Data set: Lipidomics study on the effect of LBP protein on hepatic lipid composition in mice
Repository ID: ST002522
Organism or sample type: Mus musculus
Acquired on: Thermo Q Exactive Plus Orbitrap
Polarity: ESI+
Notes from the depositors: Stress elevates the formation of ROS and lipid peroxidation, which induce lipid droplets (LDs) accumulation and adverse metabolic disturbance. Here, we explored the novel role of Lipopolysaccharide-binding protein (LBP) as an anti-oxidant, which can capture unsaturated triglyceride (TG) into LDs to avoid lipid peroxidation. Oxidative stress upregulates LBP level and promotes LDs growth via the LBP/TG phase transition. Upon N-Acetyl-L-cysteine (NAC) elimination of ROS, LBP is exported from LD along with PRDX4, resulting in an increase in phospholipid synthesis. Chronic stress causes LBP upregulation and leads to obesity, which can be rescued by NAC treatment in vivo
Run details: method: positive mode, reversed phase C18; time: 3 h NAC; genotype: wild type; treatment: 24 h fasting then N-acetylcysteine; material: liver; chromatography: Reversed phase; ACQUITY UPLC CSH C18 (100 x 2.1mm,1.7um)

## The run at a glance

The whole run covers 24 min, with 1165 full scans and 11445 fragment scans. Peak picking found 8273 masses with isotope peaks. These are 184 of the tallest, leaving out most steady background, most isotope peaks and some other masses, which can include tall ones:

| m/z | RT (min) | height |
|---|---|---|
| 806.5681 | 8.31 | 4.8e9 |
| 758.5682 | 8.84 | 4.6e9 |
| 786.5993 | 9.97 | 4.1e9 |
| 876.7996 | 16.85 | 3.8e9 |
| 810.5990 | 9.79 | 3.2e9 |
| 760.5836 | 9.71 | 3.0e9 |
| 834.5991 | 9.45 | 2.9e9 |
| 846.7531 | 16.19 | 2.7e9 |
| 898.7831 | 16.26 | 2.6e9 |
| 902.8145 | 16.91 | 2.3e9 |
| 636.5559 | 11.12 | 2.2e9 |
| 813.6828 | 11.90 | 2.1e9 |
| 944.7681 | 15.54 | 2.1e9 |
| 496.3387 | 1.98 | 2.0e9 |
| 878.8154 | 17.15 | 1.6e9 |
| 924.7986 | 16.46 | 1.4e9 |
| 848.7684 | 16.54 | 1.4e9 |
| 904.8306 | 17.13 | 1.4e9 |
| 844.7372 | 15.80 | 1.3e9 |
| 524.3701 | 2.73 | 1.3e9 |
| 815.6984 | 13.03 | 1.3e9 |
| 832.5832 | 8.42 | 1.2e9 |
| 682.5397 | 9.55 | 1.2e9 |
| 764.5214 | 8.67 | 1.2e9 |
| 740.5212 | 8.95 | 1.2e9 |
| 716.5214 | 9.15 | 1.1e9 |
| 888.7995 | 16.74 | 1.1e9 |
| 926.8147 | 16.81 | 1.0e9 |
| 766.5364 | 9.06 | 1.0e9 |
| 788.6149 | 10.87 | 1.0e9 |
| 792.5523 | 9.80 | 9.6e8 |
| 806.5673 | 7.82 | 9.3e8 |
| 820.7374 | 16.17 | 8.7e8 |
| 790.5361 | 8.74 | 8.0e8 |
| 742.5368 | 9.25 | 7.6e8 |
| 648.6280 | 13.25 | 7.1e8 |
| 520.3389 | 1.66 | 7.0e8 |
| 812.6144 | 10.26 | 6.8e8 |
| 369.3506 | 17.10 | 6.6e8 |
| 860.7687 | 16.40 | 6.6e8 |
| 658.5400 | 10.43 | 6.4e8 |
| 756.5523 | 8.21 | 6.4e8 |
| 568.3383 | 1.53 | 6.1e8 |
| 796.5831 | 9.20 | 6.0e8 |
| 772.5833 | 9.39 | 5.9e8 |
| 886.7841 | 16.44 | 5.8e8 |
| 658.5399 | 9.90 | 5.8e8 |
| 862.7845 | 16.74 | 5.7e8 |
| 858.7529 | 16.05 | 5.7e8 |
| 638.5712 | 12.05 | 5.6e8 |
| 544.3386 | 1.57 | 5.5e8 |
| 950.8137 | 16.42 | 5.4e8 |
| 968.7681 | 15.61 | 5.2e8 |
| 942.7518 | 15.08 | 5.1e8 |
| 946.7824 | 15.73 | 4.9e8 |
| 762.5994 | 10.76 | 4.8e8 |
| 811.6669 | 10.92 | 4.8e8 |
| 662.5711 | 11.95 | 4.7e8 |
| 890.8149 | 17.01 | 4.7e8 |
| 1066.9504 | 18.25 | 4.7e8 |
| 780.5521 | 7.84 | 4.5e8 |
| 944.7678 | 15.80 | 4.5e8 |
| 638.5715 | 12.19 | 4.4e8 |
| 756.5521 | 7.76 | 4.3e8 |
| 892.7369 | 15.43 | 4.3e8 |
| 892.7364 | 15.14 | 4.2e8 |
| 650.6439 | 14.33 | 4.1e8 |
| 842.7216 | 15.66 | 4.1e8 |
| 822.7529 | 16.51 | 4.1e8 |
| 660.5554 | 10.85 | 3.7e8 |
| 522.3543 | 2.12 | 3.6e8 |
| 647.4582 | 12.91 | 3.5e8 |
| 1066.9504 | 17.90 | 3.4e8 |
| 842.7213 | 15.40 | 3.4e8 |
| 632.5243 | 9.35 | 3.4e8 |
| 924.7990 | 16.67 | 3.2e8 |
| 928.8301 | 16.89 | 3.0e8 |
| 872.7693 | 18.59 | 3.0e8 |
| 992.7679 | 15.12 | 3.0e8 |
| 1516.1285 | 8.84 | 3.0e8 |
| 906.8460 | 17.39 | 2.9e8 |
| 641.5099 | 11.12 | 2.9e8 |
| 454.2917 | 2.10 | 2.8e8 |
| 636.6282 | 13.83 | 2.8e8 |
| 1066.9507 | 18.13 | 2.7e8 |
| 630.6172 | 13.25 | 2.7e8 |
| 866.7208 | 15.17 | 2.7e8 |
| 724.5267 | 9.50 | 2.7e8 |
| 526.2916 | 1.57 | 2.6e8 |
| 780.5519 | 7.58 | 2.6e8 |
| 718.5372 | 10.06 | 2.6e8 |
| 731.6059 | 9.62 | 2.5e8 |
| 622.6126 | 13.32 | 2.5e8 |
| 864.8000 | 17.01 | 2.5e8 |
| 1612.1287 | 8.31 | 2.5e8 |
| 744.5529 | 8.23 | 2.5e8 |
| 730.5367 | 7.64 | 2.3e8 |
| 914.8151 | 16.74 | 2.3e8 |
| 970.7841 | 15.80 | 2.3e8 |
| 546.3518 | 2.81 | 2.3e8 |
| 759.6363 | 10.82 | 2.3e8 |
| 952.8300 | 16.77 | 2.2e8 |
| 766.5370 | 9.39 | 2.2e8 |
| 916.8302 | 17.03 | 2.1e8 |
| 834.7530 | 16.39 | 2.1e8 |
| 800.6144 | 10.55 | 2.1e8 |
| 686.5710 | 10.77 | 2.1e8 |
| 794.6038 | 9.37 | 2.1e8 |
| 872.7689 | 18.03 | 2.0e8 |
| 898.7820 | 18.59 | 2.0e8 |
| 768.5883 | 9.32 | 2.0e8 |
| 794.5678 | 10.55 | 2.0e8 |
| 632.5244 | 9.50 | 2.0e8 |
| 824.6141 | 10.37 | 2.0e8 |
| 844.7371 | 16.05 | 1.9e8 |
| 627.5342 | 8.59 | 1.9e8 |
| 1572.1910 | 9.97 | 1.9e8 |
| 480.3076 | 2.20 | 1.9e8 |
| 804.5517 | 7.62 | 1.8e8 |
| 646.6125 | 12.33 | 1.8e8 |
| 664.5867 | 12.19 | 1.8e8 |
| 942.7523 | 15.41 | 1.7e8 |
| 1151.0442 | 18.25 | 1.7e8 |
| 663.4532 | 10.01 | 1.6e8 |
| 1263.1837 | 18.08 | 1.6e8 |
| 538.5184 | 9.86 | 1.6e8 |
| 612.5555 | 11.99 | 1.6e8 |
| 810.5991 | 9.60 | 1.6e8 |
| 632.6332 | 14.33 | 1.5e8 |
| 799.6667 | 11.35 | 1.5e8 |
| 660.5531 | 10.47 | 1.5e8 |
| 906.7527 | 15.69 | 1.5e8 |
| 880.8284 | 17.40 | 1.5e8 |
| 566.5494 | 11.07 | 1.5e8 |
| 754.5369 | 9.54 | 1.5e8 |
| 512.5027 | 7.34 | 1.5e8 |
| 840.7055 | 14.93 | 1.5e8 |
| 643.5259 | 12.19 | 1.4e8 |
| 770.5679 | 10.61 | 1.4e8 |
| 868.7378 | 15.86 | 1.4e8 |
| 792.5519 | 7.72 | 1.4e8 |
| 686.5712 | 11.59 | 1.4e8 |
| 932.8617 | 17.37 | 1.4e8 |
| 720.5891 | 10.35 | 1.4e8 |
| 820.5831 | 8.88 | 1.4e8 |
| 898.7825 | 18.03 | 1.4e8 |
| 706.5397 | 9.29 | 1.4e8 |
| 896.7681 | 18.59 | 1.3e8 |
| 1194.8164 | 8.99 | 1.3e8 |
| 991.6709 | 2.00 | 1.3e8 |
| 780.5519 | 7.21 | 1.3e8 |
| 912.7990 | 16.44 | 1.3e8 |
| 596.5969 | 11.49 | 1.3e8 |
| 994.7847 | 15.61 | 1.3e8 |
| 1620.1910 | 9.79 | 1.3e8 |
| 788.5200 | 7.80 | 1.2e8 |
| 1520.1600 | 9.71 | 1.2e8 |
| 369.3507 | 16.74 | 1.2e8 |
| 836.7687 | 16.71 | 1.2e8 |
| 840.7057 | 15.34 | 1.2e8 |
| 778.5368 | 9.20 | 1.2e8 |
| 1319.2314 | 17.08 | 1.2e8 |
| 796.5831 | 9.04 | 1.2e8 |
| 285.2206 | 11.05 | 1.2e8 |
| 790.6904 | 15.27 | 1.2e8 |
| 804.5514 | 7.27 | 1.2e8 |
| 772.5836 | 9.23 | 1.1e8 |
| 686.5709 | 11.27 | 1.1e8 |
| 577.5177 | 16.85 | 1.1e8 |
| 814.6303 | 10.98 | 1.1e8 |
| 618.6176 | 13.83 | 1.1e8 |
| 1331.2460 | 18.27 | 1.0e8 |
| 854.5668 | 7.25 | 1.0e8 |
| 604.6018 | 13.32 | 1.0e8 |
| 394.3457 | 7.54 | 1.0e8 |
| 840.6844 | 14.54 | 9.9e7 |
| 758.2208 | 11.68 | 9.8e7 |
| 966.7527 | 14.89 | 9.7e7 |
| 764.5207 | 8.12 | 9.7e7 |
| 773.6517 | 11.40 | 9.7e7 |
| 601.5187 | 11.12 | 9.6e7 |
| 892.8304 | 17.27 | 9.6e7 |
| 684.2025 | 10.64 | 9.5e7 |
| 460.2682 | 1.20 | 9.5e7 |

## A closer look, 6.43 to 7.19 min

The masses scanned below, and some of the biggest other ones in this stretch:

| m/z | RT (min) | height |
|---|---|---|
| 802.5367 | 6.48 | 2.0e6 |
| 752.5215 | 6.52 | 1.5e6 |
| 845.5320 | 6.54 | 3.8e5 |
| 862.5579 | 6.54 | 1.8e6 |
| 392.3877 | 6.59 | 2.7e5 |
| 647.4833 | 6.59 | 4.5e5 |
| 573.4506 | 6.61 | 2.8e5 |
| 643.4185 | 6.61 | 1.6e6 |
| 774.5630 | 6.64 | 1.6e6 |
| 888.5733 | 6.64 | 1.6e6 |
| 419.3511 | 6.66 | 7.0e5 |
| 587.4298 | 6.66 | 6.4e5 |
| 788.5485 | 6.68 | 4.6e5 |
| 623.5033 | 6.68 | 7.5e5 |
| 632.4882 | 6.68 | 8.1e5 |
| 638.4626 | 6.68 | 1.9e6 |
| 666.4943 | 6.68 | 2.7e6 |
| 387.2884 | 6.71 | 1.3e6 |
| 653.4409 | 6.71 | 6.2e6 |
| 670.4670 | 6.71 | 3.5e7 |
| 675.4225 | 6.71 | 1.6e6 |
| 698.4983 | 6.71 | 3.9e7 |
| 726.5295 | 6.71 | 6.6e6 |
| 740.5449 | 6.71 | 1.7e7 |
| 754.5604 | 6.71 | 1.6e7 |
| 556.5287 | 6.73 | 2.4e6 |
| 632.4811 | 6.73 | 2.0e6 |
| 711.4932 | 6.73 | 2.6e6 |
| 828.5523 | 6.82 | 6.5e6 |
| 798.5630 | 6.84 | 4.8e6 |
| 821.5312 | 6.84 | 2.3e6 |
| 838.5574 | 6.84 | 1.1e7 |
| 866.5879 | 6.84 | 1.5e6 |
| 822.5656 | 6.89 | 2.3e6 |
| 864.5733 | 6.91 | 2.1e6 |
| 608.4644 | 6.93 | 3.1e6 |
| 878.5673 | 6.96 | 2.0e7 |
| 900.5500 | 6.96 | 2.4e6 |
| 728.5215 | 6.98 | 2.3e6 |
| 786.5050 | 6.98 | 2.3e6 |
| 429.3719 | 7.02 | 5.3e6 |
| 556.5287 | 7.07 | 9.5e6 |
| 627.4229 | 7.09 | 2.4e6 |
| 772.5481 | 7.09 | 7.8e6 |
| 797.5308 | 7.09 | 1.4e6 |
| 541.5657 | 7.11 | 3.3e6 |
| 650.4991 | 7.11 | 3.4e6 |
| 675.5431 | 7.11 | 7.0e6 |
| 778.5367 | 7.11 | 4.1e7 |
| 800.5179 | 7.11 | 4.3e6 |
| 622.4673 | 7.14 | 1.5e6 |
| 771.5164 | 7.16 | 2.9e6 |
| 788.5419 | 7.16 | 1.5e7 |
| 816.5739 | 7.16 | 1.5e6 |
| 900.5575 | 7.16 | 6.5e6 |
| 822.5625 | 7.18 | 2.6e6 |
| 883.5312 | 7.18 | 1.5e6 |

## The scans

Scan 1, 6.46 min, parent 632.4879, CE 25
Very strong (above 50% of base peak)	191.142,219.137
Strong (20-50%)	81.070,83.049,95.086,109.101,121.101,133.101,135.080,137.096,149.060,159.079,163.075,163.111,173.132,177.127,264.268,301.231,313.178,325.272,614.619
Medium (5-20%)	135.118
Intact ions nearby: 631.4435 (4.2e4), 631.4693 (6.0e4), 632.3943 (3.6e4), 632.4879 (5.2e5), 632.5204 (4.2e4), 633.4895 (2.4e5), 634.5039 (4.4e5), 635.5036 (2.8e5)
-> By mass alone: 133.101 C10H13+, 121.101 C9H13+, 109.101 C8H13+, 95.086 C7H11+, 83.049 C5H7O+, 81.070 C6H9+.

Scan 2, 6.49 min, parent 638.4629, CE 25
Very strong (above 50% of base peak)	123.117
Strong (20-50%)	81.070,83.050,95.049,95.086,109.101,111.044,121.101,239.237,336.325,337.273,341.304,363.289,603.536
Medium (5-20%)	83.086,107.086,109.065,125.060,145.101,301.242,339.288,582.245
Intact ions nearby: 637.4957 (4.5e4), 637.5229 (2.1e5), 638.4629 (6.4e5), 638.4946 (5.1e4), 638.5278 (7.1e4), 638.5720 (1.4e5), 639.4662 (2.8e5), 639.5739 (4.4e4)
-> By mass alone: 145.101 C11H13+, 123.117 C9H15+, 121.101 C9H13+, 111.044 C6H7O2+, 109.101 C8H13+, 109.065 C7H9O+, 107.086 C8H11+, 95.086 C7H11+, 95.049 C6H7O+, 83.086 C6H11+, 83.050 C5H7O+, 81.070 C6H9+.

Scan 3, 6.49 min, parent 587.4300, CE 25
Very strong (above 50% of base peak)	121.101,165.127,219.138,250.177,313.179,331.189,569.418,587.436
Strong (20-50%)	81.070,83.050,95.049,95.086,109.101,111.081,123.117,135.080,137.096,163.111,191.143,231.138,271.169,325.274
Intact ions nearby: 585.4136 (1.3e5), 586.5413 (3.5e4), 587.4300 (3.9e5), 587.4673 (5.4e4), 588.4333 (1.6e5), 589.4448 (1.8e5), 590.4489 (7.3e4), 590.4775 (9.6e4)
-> By mass alone: 123.117 C9H15+, 121.101 C9H13+, 111.081 C7H11O+, 109.101 C8H13+, 95.086 C7H11+, 95.049 C6H7O+, 83.050 C5H7O+, 81.070 C6H9+.

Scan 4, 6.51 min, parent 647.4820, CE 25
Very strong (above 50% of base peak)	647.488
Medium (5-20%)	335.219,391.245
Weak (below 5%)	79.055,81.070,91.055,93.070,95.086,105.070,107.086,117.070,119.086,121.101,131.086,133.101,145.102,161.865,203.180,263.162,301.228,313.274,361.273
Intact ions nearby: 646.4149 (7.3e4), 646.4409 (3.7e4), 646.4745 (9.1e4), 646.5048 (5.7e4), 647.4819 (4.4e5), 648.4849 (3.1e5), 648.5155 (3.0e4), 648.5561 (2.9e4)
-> By mass alone: 145.102 C11H13+, 133.101 C10H13+, 131.086 C10H11+, 121.101 C9H13+, 119.086 C9H11+, 117.070 C9H9+, 107.086 C8H11+, 105.070 C8H9+, 95.086 C7H11+, 93.070 C7H9+, 91.055 C7H7+, 81.070 C6H9+, 79.055 C6H7+. Commonly read as 91.055 (benzyl or tropylium), though other structures fit. Ranked ion formulas (unconfirmed): C34H67N2O9+ 0.35.

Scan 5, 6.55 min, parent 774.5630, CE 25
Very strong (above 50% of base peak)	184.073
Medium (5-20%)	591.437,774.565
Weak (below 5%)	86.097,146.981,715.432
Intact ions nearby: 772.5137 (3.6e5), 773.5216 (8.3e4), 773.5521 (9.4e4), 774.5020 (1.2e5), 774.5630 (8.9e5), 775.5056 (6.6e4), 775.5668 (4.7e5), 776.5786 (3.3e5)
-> Ion C42H81NO9P+, likely [M+H]+ of C42H80NO9P; structure open. (p = 0.84). Likely class: Glycerophospholipids.
Peak assignments:
774.565: C42H81NO9P+ precursor
184.073: C5H15NO4P+
86.097: C5H12N+

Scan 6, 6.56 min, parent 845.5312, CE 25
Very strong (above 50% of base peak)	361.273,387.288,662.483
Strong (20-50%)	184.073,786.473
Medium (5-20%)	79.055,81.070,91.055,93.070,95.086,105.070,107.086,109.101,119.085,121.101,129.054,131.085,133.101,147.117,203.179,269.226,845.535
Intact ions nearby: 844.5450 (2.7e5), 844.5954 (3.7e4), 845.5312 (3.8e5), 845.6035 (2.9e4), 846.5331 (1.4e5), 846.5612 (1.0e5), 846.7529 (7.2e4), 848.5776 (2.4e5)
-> Ion formula probably C48H78O10P+.

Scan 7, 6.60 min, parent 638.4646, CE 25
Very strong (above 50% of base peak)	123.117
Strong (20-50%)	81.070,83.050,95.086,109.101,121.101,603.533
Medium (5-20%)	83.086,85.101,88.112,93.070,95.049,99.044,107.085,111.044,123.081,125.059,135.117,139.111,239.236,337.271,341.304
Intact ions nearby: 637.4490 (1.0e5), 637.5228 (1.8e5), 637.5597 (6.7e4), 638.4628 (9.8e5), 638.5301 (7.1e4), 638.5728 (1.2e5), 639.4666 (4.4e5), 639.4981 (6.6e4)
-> Ion C36H64NO8+, likely [M+NH4]+ of C36H60O8; structure open. This scan alone may not settle the call. (p = 0.76).
Peak assignments:
139.111: C9H15O+
135.117: C10H15+
125.059: C7H9O2+
123.117: C9H15+
123.081: C8H11O+
121.101: C9H13+
111.044: C6H7O2+
109.101: C8H13+
107.085: C8H11+
99.044: C5H7O2+
95.086: C7H11+
95.049: C6H7O+
93.070: C7H9+
85.101: C6H13+
83.086: C6H11+
83.050: C5H7O+
81.070: C6H9+

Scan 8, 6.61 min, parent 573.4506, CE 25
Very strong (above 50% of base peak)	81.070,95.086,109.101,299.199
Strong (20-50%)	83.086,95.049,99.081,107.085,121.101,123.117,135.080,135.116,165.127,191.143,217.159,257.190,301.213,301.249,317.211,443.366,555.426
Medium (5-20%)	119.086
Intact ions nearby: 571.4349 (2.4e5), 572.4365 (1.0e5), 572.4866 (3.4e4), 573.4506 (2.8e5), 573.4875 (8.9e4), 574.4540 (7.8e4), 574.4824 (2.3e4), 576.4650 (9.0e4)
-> Ion formula probably C36H61O5+. (p = 0.54).
Peak assignments:
317.211: C20H29O3+
257.190: C18H25O+
217.159: C15H21O+
191.143: C13H19O+
165.127: C11H17O+
135.116: C10H15+
135.080: C9H11O+
123.117: C9H15+
121.101: C9H13+
119.086: C9H11+
109.101: C8H13+
107.085: C8H11+
99.081: C6H11O+
95.086: C7H11+
95.049: C6H7O+
83.086: C6H11+
81.070: C6H9+

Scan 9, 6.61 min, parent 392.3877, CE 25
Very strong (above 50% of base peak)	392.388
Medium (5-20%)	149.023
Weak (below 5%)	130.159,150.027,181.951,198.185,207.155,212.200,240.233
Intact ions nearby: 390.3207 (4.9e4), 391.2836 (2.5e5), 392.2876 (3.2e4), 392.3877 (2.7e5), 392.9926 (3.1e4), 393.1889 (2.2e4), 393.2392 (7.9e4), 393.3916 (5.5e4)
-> Ion C26H50NO+, likely [M+H]+ of C26H49NO; structure open.

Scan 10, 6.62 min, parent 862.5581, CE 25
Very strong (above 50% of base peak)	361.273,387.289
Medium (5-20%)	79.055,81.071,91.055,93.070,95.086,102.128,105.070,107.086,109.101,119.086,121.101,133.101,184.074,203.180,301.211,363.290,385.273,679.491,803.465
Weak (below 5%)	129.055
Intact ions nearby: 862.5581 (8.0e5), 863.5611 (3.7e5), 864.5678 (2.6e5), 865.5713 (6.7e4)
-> The ion is C48H81NO10P+. (p = 0.92). Likely class: Glycerophospholipids.
Peak assignments:
679.491: C36H72O9P+
387.289: C25H39O3+
363.290: C23H39O3+
361.273: C23H37O3+
203.180: C15H23+
184.074: C5H15NO4P+
133.101: C10H13+
129.055: C6H9O3+
121.101: C9H13+
119.086: C9H11+
109.101: C8H13+
107.086: C8H11+
105.070: C8H9+
102.128: C6H16N+
95.086: C7H11+
93.070: C7H9+
91.055: C7H7+
81.071: C6H9+
79.055: C6H7+

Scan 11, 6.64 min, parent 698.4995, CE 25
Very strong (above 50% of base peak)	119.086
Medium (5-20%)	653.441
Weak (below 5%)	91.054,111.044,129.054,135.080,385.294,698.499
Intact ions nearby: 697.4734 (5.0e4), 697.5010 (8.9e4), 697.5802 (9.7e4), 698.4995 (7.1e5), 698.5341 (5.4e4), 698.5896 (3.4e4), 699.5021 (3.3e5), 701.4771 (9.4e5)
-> By mass alone: 119.086 C9H11+. Ranked ion formulas (unconfirmed): C42H68NO7+ 0.44.

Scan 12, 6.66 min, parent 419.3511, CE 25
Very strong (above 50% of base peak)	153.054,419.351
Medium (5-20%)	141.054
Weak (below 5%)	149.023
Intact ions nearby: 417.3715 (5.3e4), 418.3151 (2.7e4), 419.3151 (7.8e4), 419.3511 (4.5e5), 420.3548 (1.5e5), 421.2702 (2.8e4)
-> Ion C27H47O3+, likely [M+H]+ of C27H46O3; structure open. (p = 0.90).
Peak assignments:
419.351: C27H47O3+ precursor
153.054: C8H9O3+
141.054: C7H9O3+
Candidates for C27H46O3 [M+H]+, with the chance of each:
CCCCCCCCCCCCCCCCCCCCC1=CC(=O)C=C(OC)C1=O (in silico) (0.08)
COc1c(O)cc(O)cc1CCC(C)CCCC(C)CCCC(C)CCC=C(C)C (0.04)
something else (0.88)

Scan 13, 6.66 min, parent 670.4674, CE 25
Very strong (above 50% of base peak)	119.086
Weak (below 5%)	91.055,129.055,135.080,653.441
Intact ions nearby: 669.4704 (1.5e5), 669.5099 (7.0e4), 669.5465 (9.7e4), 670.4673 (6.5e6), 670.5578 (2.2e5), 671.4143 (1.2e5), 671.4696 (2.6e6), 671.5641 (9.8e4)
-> Ion formula probably C40H64NO7+. (p = 0.77).
Peak assignments:
119.086: C9H11+

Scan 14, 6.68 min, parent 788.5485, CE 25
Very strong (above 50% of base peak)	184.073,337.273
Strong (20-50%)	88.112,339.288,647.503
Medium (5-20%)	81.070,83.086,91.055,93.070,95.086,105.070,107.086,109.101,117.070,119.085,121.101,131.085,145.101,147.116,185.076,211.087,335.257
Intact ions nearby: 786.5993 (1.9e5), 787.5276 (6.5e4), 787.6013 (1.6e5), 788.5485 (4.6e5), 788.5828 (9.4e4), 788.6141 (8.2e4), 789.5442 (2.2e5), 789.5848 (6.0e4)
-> By mass alone: 145.101 C11H13+, 131.085 C10H11+, 121.101 C9H13+, 119.085 C9H11+, 117.070 C9H9+, 109.101 C8H13+, 107.086 C8H11+, 105.070 C8H9+, 95.086 C7H11+, 93.070 C7H9+, 91.055 C7H7+, 88.112 C5H14N+, 83.086 C6H11+, 81.070 C6H9+.

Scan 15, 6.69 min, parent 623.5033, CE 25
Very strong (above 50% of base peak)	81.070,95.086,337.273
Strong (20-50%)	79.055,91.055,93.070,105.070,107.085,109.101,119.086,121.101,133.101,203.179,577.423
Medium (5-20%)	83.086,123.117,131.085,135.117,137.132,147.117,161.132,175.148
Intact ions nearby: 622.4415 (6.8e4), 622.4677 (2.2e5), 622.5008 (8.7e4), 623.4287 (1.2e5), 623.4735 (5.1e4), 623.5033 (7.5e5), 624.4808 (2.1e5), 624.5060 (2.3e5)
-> Ion C41H67O4+, likely [M+H-H2O]+ of C41H68O5; structure open. (p = 0.86). Likely class: Glycerolipids. This scan alone may not settle the call.
Peak assignments:
337.273: C21H37O3+
203.179: C15H23+
175.148: C13H19+
161.132: C12H17+
147.117: C11H15+
137.132: C10H17+
135.117: C10H15+
133.101: C10H13+
131.085: C10H11+
123.117: C9H15+
121.101: C9H13+
119.086: C9H11+
109.101: C8H13+
107.085: C8H11+
105.070: C8H9+
95.086: C7H11+
93.070: C7H9+
91.055: C7H7+
83.086: C6H11+
81.070: C6H9+
79.055: C6H7+

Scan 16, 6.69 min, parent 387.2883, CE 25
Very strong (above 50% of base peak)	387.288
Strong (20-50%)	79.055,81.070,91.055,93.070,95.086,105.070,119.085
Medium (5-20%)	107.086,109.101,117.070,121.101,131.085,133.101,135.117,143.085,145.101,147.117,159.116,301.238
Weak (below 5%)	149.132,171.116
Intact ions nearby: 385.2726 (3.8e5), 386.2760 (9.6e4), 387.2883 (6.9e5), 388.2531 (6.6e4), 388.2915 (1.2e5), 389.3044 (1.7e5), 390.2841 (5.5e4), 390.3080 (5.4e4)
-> The ion is C25H39O3+. (p = 1.00).
Peak assignments:
387.288: C25H39O3+ precursor
171.116: C13H15+
159.116: C12H15+
149.132: C11H17+
147.117: C11H15+
145.101: C11H13+
143.085: C11H11+
135.117: C10H15+
133.101: C10H13+
131.085: C10H11+
121.101: C9H13+
119.085: C9H11+
117.070: C9H9+
109.101: C8H13+
107.086: C8H11+
105.070: C8H9+
95.086: C7H11+
93.070: C7H9+
91.055: C7H7+
81.070: C6H9+
79.055: C6H7+

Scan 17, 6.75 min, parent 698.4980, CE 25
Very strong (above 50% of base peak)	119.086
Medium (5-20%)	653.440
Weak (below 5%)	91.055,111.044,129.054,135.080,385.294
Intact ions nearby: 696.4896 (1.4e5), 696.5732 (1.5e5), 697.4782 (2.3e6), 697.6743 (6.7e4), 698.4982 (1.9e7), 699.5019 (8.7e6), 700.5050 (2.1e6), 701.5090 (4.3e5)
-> Ranked ion formulas (unconfirmed): C42H68NO7+ 0.87. Top candidate: [M+H]+ of C42H67NO7. Under C42H68NO7+: fragments: 653.440 C40H61O7+, 129.054 C6H9O3+, 119.086 C9H11+.

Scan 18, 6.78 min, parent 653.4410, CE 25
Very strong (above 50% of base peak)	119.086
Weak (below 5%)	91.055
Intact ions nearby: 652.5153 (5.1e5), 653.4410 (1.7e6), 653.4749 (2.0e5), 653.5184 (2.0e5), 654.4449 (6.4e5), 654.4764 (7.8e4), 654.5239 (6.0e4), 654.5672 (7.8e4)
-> Comes out with scan 13, and the two masses fit one molecule, C40H60O7, as [M+NH4]+ there and [M+H]+ here. The ion is then C40H61O7+.
Peak assignments:
119.086: C9H11+

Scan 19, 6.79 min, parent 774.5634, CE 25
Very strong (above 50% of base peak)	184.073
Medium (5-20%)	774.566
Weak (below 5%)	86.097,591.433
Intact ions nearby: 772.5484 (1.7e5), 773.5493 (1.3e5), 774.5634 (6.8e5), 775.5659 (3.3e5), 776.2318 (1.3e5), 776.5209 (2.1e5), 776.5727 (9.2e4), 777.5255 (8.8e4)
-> Probably PC 34:2;O, C42H80NO9P, as [M+H]+. (p = 0.86).
Peak assignments:
774.566: C42H81NO9P+ precursor
184.073: C5H15NO4P+

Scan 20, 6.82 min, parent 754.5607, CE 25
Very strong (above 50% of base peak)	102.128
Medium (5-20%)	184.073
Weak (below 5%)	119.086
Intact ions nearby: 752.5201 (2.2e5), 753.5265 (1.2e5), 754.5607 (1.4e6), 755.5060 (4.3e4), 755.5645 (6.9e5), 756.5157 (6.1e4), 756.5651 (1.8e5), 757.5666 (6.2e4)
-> By mass alone: 102.128 C6H16N+. Ranked ion formulas (unconfirmed): C46H76NO7+ 0.79. Top candidate: [M+H]+ of C46H75NO7.

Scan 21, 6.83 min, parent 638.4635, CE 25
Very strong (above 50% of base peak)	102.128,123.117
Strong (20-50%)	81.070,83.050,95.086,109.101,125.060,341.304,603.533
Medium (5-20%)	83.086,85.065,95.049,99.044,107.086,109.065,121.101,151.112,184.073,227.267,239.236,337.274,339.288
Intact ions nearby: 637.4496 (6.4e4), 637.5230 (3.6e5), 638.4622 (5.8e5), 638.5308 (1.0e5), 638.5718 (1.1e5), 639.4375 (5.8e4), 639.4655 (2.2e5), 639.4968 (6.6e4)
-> Ion formula probably C36H64NO8+. This scan alone may not settle the call. (p = 0.83).
Peak assignments:
341.304: C21H41O3+
337.274: C21H37O3+
151.112: C10H15O+
125.060: C7H9O2+
123.117: C9H15+
121.101: C9H13+
109.101: C8H13+
109.065: C7H9O+
107.086: C8H11+
99.044: C5H7O2+
95.086: C7H11+
95.049: C6H7O+
85.065: C5H9O+
83.086: C6H11+
83.050: C5H7O+
81.070: C6H9+

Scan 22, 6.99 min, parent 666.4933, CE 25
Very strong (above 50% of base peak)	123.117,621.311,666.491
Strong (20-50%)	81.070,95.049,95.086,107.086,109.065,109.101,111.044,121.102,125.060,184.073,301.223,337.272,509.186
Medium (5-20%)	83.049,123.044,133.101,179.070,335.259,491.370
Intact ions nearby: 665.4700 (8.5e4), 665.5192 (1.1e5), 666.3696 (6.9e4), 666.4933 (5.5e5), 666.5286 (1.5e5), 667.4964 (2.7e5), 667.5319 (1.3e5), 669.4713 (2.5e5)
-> By mass alone: 133.101 C10H13+, 125.060 C7H9O2+, 123.117 C9H15+, 121.102 C9H13+, 111.044 C6H7O2+, 109.101 C8H13+, 109.065 C7H9O+, 107.086 C8H11+, 95.086 C7H11+, 95.049 C6H7O+, 83.049 C5H7O+, 81.070 C6H9+.

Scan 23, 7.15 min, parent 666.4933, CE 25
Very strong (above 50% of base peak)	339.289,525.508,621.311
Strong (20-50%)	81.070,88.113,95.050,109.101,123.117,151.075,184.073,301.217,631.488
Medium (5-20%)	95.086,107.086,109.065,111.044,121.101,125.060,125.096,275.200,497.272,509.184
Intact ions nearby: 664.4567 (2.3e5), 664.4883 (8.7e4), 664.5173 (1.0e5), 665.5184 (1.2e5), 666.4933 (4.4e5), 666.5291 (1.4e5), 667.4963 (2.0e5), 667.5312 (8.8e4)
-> By mass alone: 125.096 C8H13O+, 125.060 C7H9O2+, 123.117 C9H15+, 121.101 C9H13+, 109.101 C8H13+, 109.065 C7H9O+, 107.086 C8H11+, 95.086 C7H11+, 95.050 C6H7O+, 88.113 C5H14N+, 81.070 C6H9+.

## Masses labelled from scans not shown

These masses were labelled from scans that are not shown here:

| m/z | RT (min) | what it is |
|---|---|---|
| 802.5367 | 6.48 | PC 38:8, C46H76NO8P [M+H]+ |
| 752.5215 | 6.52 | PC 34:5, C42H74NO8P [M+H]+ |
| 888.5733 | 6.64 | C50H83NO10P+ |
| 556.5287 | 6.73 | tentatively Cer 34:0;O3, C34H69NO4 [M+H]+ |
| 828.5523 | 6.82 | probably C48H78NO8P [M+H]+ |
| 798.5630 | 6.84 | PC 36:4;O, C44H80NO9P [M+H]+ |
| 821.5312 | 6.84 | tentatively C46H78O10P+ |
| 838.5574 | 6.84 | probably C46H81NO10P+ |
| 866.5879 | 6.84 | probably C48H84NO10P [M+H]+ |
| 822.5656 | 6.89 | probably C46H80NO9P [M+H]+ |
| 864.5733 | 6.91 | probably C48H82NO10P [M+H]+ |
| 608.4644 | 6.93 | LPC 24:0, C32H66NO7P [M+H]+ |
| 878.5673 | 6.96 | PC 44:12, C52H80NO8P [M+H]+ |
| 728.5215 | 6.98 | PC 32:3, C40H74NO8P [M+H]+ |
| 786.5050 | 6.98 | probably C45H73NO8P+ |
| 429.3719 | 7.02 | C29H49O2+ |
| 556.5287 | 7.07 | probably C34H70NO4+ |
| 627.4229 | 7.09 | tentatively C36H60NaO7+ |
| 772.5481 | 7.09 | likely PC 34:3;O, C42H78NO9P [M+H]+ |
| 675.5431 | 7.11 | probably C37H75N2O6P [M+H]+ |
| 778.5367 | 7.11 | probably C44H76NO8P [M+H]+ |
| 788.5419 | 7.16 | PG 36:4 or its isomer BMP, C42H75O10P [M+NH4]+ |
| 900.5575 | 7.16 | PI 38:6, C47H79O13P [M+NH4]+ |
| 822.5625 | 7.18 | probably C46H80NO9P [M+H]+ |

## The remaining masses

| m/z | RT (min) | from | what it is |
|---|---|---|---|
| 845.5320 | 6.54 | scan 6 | tentatively C48H78O10P+ |
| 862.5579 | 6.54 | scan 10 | C48H81NO10P+ |
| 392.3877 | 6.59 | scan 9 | probably C26H49NO [M+H]+ |
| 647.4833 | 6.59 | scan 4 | unlabelled |
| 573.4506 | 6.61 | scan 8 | tentatively C36H61O5+ |
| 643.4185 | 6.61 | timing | probably [M+Na]+ of the molecule that gives 638.4626 (C36H60O8) |
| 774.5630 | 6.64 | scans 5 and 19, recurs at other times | likely PC 34:2;O, C42H80NO9P [M+H]+ (perhaps background, or a peak's tail) |
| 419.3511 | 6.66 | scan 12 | probably C27H46O3 [M+H]+ |
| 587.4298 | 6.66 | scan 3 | unlabelled |
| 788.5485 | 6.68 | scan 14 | unlabelled |
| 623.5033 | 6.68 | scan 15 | probably C41H68O5 [M+H-H2O]+ |
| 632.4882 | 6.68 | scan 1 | unlabelled |
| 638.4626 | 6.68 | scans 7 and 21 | probably C36H60O8 [M+NH4]+ |
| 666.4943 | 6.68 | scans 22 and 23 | unlabelled |
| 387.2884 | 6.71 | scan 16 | C25H39O3+ |
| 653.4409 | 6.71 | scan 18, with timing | probably [M+H]+ of the molecule that gives 670.4670 (tentatively C40H60O7) |
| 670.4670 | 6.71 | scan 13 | tentatively C40H64NO7+, which with 653.4409 and 675.4225 fits [M+NH4]+ of C40H60O7 |
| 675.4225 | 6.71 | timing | probably [M+Na]+ of the molecule that gives 670.4670 (tentatively C40H60O7) |
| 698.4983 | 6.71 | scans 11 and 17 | unlabelled |
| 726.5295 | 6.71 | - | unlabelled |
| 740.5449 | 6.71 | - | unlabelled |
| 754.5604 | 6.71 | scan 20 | unlabelled |
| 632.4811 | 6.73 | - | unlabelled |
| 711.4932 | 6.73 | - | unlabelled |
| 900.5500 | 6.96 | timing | probably [M+Na]+ of the molecule that gives 878.5673 (PC 44:12) |
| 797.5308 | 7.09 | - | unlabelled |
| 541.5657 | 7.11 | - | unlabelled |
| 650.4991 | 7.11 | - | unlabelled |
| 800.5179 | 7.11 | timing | probably [M+Na]+ of the molecule that gives 778.5367 (C44H76NO8P) |
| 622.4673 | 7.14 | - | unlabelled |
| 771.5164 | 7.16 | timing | probably [M+H]+ of the molecule that gives 788.5419 (PG 36:4 or its isomer BMP) |
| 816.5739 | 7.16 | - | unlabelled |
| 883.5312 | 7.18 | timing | probably [M+H]+ of the molecule that gives 900.5575 (PI 38:6) |

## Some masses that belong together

- At 6.68 min, 2 masses probably come from one molecule, C36H60O8: 638.4626 [M+NH4]+ and 643.4185 [M+Na]+.
- At 6.71 min, 3 masses probably come from one molecule, C40H60O7: 670.4670 [M+NH4]+, 653.4409 [M+H]+ and 675.4225 [M+Na]+.
- At 6.96 min, 2 masses probably come from one molecule, PC 44:12 (C52H80NO8P): 878.5673 [M+H]+ and 900.5500 [M+Na]+.
- At 7.11 min, 2 masses probably come from one molecule, C44H76NO8P: 778.5367 [M+H]+ and 800.5179 [M+Na]+.
- At 7.16 min, 2 masses probably come from one molecule, PG 36:4 or its isomer BMP (C42H75O10P): 788.5419 [M+NH4]+ and 771.5164 [M+H]+.
- At 7.16 min, 2 masses probably come from one molecule, PI 38:6 (C47H79O13P): 900.5575 [M+NH4]+ and 883.5312 [M+H]+.